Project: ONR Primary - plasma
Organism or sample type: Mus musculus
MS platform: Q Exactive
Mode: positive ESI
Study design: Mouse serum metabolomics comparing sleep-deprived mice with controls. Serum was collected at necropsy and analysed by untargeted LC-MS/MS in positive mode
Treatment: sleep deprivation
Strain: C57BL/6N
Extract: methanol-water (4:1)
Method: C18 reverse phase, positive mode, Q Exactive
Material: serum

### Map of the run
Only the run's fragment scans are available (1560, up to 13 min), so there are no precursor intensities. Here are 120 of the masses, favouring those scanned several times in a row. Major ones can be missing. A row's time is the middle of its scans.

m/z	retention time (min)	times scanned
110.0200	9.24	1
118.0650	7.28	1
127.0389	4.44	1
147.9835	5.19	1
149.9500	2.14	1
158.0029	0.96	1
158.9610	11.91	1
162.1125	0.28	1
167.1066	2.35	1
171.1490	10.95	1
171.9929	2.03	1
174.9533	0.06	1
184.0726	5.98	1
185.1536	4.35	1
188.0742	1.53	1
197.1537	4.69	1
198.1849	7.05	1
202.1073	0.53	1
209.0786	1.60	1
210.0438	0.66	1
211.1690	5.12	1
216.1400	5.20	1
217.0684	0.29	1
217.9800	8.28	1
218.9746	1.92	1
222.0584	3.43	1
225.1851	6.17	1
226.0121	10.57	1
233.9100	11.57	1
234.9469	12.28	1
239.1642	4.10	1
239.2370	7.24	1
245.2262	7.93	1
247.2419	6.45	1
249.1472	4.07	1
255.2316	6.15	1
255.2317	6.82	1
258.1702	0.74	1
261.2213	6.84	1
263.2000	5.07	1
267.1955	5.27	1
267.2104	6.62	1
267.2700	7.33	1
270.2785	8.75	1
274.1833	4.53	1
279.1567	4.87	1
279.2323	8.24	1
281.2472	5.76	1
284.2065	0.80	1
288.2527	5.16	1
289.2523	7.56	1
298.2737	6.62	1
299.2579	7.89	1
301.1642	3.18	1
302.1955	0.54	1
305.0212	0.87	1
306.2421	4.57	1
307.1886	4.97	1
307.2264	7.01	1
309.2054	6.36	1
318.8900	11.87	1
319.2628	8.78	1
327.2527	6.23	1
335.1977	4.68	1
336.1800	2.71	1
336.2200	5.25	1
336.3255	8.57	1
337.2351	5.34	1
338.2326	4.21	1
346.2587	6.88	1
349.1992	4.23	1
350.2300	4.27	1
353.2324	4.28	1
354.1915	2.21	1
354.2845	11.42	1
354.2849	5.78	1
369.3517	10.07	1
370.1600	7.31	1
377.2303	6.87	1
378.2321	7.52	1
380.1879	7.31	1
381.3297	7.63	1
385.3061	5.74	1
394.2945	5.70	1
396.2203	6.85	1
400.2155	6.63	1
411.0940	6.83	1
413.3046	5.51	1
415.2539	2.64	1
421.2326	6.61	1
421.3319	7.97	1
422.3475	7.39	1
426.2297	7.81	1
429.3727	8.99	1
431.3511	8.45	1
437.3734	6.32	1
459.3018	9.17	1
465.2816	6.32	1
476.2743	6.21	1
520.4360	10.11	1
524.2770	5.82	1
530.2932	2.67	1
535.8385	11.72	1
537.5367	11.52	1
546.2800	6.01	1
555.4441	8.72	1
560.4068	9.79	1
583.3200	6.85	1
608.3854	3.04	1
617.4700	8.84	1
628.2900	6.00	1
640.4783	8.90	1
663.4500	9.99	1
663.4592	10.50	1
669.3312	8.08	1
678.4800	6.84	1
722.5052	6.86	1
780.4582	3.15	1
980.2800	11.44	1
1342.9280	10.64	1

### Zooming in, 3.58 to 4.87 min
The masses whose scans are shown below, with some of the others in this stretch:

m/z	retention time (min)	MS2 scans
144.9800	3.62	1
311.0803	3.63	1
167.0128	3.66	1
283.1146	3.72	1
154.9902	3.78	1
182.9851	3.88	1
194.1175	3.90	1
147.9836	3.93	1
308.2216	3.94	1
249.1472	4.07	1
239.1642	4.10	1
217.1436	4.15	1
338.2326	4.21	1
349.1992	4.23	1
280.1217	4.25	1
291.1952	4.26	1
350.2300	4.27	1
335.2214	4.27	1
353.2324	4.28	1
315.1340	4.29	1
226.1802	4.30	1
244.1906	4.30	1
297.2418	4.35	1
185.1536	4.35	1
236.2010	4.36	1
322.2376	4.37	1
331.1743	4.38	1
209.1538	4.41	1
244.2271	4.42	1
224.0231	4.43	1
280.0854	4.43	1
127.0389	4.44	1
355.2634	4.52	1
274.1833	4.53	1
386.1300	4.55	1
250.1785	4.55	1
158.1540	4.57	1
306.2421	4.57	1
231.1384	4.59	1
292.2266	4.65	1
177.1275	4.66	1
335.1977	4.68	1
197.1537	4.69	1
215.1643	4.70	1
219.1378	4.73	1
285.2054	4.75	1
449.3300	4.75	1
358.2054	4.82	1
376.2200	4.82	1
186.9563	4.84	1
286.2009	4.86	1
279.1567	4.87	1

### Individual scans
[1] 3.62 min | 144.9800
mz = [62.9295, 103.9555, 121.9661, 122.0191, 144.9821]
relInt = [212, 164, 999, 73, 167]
Likely inorganic or metal-containing ion. (p = 0.80)

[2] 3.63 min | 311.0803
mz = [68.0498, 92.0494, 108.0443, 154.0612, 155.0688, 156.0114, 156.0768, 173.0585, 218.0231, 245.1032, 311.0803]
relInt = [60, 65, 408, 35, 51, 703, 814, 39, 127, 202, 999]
Neutral formula C12H14N4O4S ([M+H]+); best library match Sulfadimethoxine, SMILES COc1cc(NS(=O)(=O)c2ccc(N)cc2)nc(OC)n1. Ambiguous: Sulfadoxine (COc1ncnc(NS(=O)(=O)c2ccc(N)cc2)c1OC) fits too.
Annotated peaks:
- m/z 311.0803 precursor
- m/z 245.1032 C12H13N4O2+
- m/z 218.0231 C6H8N3O4S+
- m/z 156.0768 C6H10N3O2+
- m/z 156.0114 C6H6NO2S+
- m/z 154.0612 C6H8N3O2+
- m/z 108.0443 C6H6NO+
- m/z 92.0494 C6H6N+

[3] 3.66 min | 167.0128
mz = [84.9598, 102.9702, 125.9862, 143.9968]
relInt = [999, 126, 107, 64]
Likely inorganic or metal-containing ion. (p = 0.80)

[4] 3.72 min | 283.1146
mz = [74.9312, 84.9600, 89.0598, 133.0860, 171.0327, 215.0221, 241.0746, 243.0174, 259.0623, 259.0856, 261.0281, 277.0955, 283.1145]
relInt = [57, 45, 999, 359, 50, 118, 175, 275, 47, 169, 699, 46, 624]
Ion formula probably C12H20NaO6+. The call may need more than this one scan.

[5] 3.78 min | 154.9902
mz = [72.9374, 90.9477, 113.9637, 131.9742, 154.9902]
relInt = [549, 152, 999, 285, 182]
Likely inorganic or metal-containing ion. (p = 0.80)

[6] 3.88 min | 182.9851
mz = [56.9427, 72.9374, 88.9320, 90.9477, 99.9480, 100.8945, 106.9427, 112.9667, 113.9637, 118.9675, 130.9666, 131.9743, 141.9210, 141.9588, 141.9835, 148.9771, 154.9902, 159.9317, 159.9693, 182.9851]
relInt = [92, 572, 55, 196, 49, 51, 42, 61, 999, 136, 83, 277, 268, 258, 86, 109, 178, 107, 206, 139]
Likely inorganic or metal-containing ion. (p = 0.80)

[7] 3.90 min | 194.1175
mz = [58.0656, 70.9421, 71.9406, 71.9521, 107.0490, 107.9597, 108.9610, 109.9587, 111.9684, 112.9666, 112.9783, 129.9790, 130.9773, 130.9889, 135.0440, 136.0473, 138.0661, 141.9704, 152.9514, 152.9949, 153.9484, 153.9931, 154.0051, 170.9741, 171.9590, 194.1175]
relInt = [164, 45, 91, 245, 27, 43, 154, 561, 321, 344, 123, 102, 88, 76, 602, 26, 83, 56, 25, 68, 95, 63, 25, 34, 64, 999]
The ion is C11H16NO2+. A better scan would help confirm this. Much of the strong signal is not assigned to this ion.

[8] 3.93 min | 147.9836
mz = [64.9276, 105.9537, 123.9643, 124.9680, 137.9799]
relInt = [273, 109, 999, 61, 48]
Likely inorganic or metal-containing ion. (p = 0.80)

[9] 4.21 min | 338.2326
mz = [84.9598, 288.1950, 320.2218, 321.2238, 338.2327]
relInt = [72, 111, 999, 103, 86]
Ion C19H32NO4+, likely [M+H]+ of C19H31NO4; structure open. (p = 0.98).
Ranked candidates for C19H31NO4 [M+H]+:
- CCCCCC(O)C=Cc1ocnc1CCCCCCC(=O)OC: 48%
- COC1CCC2CC3N(C)CCC4(C(C)C(=O)CCC34O)C2C1O: 3%
- none of these: 49%
Annotated peaks:
- m/z 338.2327 precursor
- m/z 320.2218 C19H30NO3+
- m/z 288.1950 C18H26NO2+

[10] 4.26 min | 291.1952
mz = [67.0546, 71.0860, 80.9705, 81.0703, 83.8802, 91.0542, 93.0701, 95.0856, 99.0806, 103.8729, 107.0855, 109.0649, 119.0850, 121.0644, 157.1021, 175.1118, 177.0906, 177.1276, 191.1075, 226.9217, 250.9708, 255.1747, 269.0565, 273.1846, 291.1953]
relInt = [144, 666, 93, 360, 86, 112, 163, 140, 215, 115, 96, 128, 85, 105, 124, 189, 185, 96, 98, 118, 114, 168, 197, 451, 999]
Ion formula probably C18H27O3+. (p = 0.79).
Annotated peaks:
- m/z 291.1953 precursor
- m/z 273.1846 C18H25O2+
- m/z 255.1747 C18H23O+
- m/z 191.1075 C12H15O2+
- m/z 177.1276 C12H17O+
- m/z 177.0906 C11H13O2+
- m/z 175.1118 C12H15O+
- m/z 157.1021 C12H13+
- m/z 121.0644 C8H9O+
- m/z 119.0850 C9H11+
- m/z 109.0649 C7H9O+
- m/z 107.0855 C8H11+
- m/z 99.0806 C6H11O+
- m/z 95.0856 C7H11+
- m/z 93.0701 C7H9+
- m/z 91.0542 C7H7+
- m/z 81.0703 C6H9+
- m/z 71.0860 C5H11+
- m/z 67.0546 C5H7+

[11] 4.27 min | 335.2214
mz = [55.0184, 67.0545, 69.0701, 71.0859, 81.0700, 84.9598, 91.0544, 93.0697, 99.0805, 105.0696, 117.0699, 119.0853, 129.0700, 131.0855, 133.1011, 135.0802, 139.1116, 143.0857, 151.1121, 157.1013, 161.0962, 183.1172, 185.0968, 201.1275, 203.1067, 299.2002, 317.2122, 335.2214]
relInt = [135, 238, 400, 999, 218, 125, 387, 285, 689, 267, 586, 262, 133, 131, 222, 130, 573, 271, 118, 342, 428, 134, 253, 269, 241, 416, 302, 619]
The ion is C20H31O4+. (p = 1.00).
Annotated peaks:
- m/z 335.2214 precursor
- m/z 317.2122 C20H29O3+
- m/z 299.2002 C20H27O2+
- m/z 203.1067 C13H15O2+
- m/z 201.1275 C14H17O+
- m/z 183.1172 C14H15+
- m/z 161.0962 C11H13O+
- m/z 157.1013 C12H13+
- m/z 151.1121 C10H15O+
- m/z 143.0857 C11H11+
- m/z 139.1116 C9H15O+
- m/z 135.0802 C9H11O+
- m/z 133.1011 C10H13+
- m/z 131.0855 C10H11+
- m/z 129.0700 C10H9+
- m/z 119.0853 C9H11+
- m/z 117.0699 C9H9+
- m/z 105.0696 C8H9+
- m/z 99.0805 C6H11O+
- m/z 93.0697 C7H9+
- m/z 91.0544 C7H7+
- m/z 81.0700 C6H9+
- m/z 71.0859 C5H11+
- m/z 69.0701 C5H9+
- m/z 67.0545 C5H7+
- m/z 55.0184 C3H3O+

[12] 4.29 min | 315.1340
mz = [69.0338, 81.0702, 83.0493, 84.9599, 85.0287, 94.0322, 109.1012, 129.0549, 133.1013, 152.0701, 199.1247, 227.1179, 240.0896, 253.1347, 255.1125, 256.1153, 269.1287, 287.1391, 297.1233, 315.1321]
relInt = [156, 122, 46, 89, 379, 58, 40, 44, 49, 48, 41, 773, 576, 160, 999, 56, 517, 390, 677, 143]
Ion C17H19N2O4+, likely [M+H]+ of C17H18N2O4; structure open. (p = 0.97).
Annotated peaks:
- m/z 315.1321 precursor
- m/z 297.1233 C17H17N2O3+
- m/z 287.1391 C16H19N2O3+
- m/z 269.1287 C16H17N2O2+
- m/z 255.1125 C15H15N2O2+
- m/z 253.1347 C16H17N2O+
- m/z 240.0896 C14H12N2O2+•
- m/z 227.1179 C14H15N2O+
- m/z 152.0701 C8H10NO2+
- m/z 133.1013 C10H13+
- m/z 129.0549 C6H9O3+
- m/z 109.1012 C8H13+
- m/z 85.0287 C4H5O2+
- m/z 83.0493 C5H7O+
- m/z 81.0702 C6H9+
- m/z 69.0338 C4H5O+

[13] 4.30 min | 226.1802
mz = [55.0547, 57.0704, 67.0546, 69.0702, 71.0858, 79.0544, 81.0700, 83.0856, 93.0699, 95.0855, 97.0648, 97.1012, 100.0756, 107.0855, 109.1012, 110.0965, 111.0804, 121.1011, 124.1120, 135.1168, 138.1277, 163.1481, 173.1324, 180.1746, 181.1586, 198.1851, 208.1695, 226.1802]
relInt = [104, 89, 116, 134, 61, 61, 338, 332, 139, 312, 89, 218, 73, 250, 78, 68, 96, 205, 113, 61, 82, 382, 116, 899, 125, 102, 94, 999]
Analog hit: FA 13:1;O2 | [M+H-H2O]+ | delta -0.9840 | +HN -O. That gives C13H24NO2+. Reads as O replaced by NH (such as acid to amide). Treat the relationship as a lead only.
Annotated peaks:
- m/z 226.1802 precursor
- m/z 181.1586 C12H21O+
- m/z 180.1746 C12H22N+
- m/z 163.1481 C12H19+
- m/z 138.1277 C9H16N+
- m/z 135.1168 C10H15+
- m/z 124.1120 C8H14N+
- m/z 121.1011 C9H13+
- m/z 111.0804 C7H11O+
- m/z 110.0965 C7H12N+
- m/z 109.1012 C8H13+
- m/z 107.0855 C8H11+
- m/z 100.0756 C5H10NO+
- m/z 97.1012 C7H13+
- m/z 97.0648 C6H9O+
- m/z 95.0855 C7H11+
- m/z 93.0699 C7H9+
- m/z 83.0856 C6H11+
- m/z 81.0700 C6H9+
- m/z 79.0544 C6H7+
- m/z 71.0858 C5H11+
- m/z 69.0702 C5H9+
- m/z 67.0546 C5H7+
- m/z 57.0704 C4H9+
- m/z 55.0547 C4H7+

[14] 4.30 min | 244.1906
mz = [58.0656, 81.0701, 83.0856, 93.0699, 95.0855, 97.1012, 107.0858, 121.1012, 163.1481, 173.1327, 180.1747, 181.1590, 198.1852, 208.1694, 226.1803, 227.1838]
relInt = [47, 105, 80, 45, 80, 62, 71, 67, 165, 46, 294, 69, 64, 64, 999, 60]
Ion C13H26NO3+, likely [M+H]+ of C13H25NO3; structure open. (p = 0.99). Likely class: Fatty Acyls.
Ranked candidates for C13H25NO3 [M+H]+:
- 13-amino-13-oxotridecanoic acid, NC(=O)CCCCCCCCCCCC(=O)O (in silico): 21%
- none of these: 79%
Annotated peaks:
- m/z 226.1803 C13H24NO2+
- m/z 208.1694 C13H22NO+
- m/z 198.1852 C12H24NO+
- m/z 181.1590 C12H21O+
- m/z 180.1747 C12H22N+
- m/z 173.1327 C13H17+
- m/z 163.1481 C12H19+
- m/z 121.1012 C9H13+
- m/z 107.0858 C8H11+
- m/z 97.1012 C7H13+
- m/z 95.0855 C7H11+
- m/z 93.0699 C7H9+
- m/z 83.0856 C6H11+
- m/z 81.0701 C6H9+
- m/z 58.0656 C3H8N+

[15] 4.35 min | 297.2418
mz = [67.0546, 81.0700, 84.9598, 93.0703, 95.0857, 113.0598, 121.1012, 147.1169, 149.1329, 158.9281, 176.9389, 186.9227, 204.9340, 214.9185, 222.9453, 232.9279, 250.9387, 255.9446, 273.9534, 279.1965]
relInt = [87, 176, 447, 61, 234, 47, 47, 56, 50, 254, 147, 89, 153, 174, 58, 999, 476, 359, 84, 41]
Likely inorganic or metal-containing ion. (p = 0.80)

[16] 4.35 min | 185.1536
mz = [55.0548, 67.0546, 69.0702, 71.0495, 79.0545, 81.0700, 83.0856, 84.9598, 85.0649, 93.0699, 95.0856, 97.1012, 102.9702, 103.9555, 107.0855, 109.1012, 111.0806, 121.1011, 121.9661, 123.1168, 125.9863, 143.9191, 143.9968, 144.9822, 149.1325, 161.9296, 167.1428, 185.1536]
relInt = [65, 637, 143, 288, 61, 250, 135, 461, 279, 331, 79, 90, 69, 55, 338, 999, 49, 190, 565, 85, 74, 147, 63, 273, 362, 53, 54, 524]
The ion is C11H21O2+. (p = 1.00).
Ranked candidates:
- undecane-2,10-dione, CC(=O)CCCCCCCC(C)=O as [M+H]+: 11%
- 4,6-dihydroxy-9-methyldecan-2-one, CC(=O)CC(O)CC(O)CCC(C)C as [M+H-H2O]+: 4%
- none of these: 85%
Annotated peaks:
- m/z 185.1536 precursor
- m/z 167.1428 C11H19O+
- m/z 149.1325 C11H17+
- m/z 123.1168 C9H15+
- m/z 121.1011 C9H13+
- m/z 111.0806 C7H11O+
- m/z 109.1012 C8H13+
- m/z 107.0855 C8H11+
- m/z 97.1012 C7H13+
- m/z 95.0856 C7H11+
- m/z 93.0699 C7H9+
- m/z 85.0649 C5H9O+
- m/z 83.0856 C6H11+
- m/z 81.0700 C6H9+
- m/z 79.0545 C6H7+
- m/z 71.0495 C4H7O+
- m/z 69.0702 C5H9+
- m/z 67.0546 C5H7+
- m/z 55.0548 C4H7+

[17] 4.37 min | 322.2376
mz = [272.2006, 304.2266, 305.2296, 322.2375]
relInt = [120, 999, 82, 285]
Ion C19H32NO3+, likely [M+H]+ of C19H31NO3; structure open. (p = 0.99).
Annotated peaks:
- m/z 322.2375 precursor
- m/z 304.2266 C19H30NO2+
- m/z 272.2006 C18H26NO+

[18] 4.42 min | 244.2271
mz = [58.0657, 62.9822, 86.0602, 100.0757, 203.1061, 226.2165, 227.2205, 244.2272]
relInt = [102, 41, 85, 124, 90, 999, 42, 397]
Ion C14H30NO2+, likely [M+H]+ of C14H29NO2; structure open. (p = 0.93).
Annotated peaks:
- m/z 244.2272 precursor
- m/z 226.2165 C14H28NO+
- m/z 100.0757 C5H10NO+
- m/z 86.0602 C4H8NO+
- m/z 58.0657 C3H8N+

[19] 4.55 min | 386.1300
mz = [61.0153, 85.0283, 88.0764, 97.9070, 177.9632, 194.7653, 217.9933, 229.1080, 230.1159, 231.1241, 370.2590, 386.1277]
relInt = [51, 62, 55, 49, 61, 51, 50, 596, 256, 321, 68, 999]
Ion C18H20N5O3S+, likely [M+H]+ of C18H19N5O3S; structure open. (p = 0.82).
Ranked candidates for C18H19N5O3S [M+H]+:
- Nc1ccc(S(=O)(=O)Nc2nc3ccccc3nc2N2CCOCC2)cc1: 30%
- none of these: 70%
Annotated peaks:
- m/z 386.1277 precursor
- m/z 231.1241 C12H15N4O+
- m/z 230.1159 C12H14N4O+•
- m/z 229.1080 C12H13N4O+
- m/z 88.0764 C4H10NO+
- m/z 85.0283 C4H5O2+

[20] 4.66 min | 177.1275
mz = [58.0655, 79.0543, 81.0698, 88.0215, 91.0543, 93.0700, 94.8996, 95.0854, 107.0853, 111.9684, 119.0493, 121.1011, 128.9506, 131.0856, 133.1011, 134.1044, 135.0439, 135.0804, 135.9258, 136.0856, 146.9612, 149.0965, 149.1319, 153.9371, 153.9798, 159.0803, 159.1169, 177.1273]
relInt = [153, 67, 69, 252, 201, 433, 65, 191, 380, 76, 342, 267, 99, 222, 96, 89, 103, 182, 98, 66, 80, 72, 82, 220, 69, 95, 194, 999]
Losses from the precursor: H2O to 159.1169, CO to 149.1319, C3H6 to 135.0804, C2H6O to 131.0856. Low-mass fragments fit 159.1169 C12H15+, 149.1319 C11H17+, 149.0965 C10H13O+, 135.0804 C9H11O+, 133.1011 C10H13+, 131.0856 C10H11+, 121.1011 C9H13+, 107.0853 C8H11+, 95.0854 C7H11+, 93.0700 C7H9+, 91.0543 C7H7+, 81.0698 C6H9+, 79.0543 C6H7+. Possible markers: 91.0543 (benzyl or tropylium). No formula scored well. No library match.

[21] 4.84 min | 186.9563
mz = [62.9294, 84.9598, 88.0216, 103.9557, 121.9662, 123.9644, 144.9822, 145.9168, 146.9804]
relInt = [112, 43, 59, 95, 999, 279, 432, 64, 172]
Likely inorganic or metal-containing ion. (p = 0.80)

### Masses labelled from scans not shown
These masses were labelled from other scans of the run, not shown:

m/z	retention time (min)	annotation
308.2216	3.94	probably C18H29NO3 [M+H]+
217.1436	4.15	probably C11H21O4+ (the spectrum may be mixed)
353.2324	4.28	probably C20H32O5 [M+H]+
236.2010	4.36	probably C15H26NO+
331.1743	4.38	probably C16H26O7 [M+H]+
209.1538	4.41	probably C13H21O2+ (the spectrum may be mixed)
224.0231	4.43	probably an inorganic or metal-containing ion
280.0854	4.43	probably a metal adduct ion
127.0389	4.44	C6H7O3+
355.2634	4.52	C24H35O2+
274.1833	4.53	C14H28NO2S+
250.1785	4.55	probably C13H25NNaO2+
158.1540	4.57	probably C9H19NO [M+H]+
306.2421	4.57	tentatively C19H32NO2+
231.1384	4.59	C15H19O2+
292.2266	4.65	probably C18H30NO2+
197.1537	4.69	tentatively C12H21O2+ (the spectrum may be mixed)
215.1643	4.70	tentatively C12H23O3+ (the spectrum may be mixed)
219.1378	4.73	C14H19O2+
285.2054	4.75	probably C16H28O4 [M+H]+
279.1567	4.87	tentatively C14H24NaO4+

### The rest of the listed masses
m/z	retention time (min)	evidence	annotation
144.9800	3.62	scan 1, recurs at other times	probably an inorganic or metal-containing ion (perhaps background, or a peak's tail)
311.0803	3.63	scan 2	putatively Sulfadimethoxine or an isomer, C12H14N4O4S [M+H]+, often an added standard
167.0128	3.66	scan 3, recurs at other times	probably an inorganic or metal-containing ion (perhaps background, or a peak's tail)
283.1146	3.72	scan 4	tentatively C12H20NaO6+
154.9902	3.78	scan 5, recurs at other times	probably an inorganic or metal-containing ion (perhaps background, or a peak's tail)
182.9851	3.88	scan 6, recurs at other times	probably an inorganic or metal-containing ion (perhaps background, or a peak's tail)
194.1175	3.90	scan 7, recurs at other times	probably C11H16NO2+ (the spectrum may be mixed) (perhaps background, or a peak's tail)
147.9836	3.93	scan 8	probably an inorganic or metal-containing ion
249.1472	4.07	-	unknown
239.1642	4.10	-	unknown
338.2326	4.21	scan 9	probably C19H31NO4 [M+H]+
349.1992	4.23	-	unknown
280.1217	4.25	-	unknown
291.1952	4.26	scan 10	tentatively C18H27O3+
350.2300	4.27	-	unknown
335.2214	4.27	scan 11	C20H31O4+
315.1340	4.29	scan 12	probably C17H18N2O4 [M+H]+
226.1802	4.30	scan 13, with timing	probably [M+H-H2O]+ of the molecule that gives 244.1906 (C13H25NO3)
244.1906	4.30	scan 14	probably C13H25NO3 [M+H]+
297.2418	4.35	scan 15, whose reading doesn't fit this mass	unknown
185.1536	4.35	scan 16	C11H21O2+
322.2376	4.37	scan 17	probably C19H31NO3 [M+H]+
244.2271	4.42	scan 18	probably C14H29NO2 [M+H]+
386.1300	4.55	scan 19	probably C18H19N5O3S [M+H]+
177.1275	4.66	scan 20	unknown
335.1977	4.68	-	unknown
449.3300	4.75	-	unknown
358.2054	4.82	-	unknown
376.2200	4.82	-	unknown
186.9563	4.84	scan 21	probably an inorganic or metal-containing ion
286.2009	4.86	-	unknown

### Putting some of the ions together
- At 4.30 min, 2 masses probably come from one molecule, C13H25NO3: 244.1906 [M+H]+ and 226.1802 [M+H-H2O]+.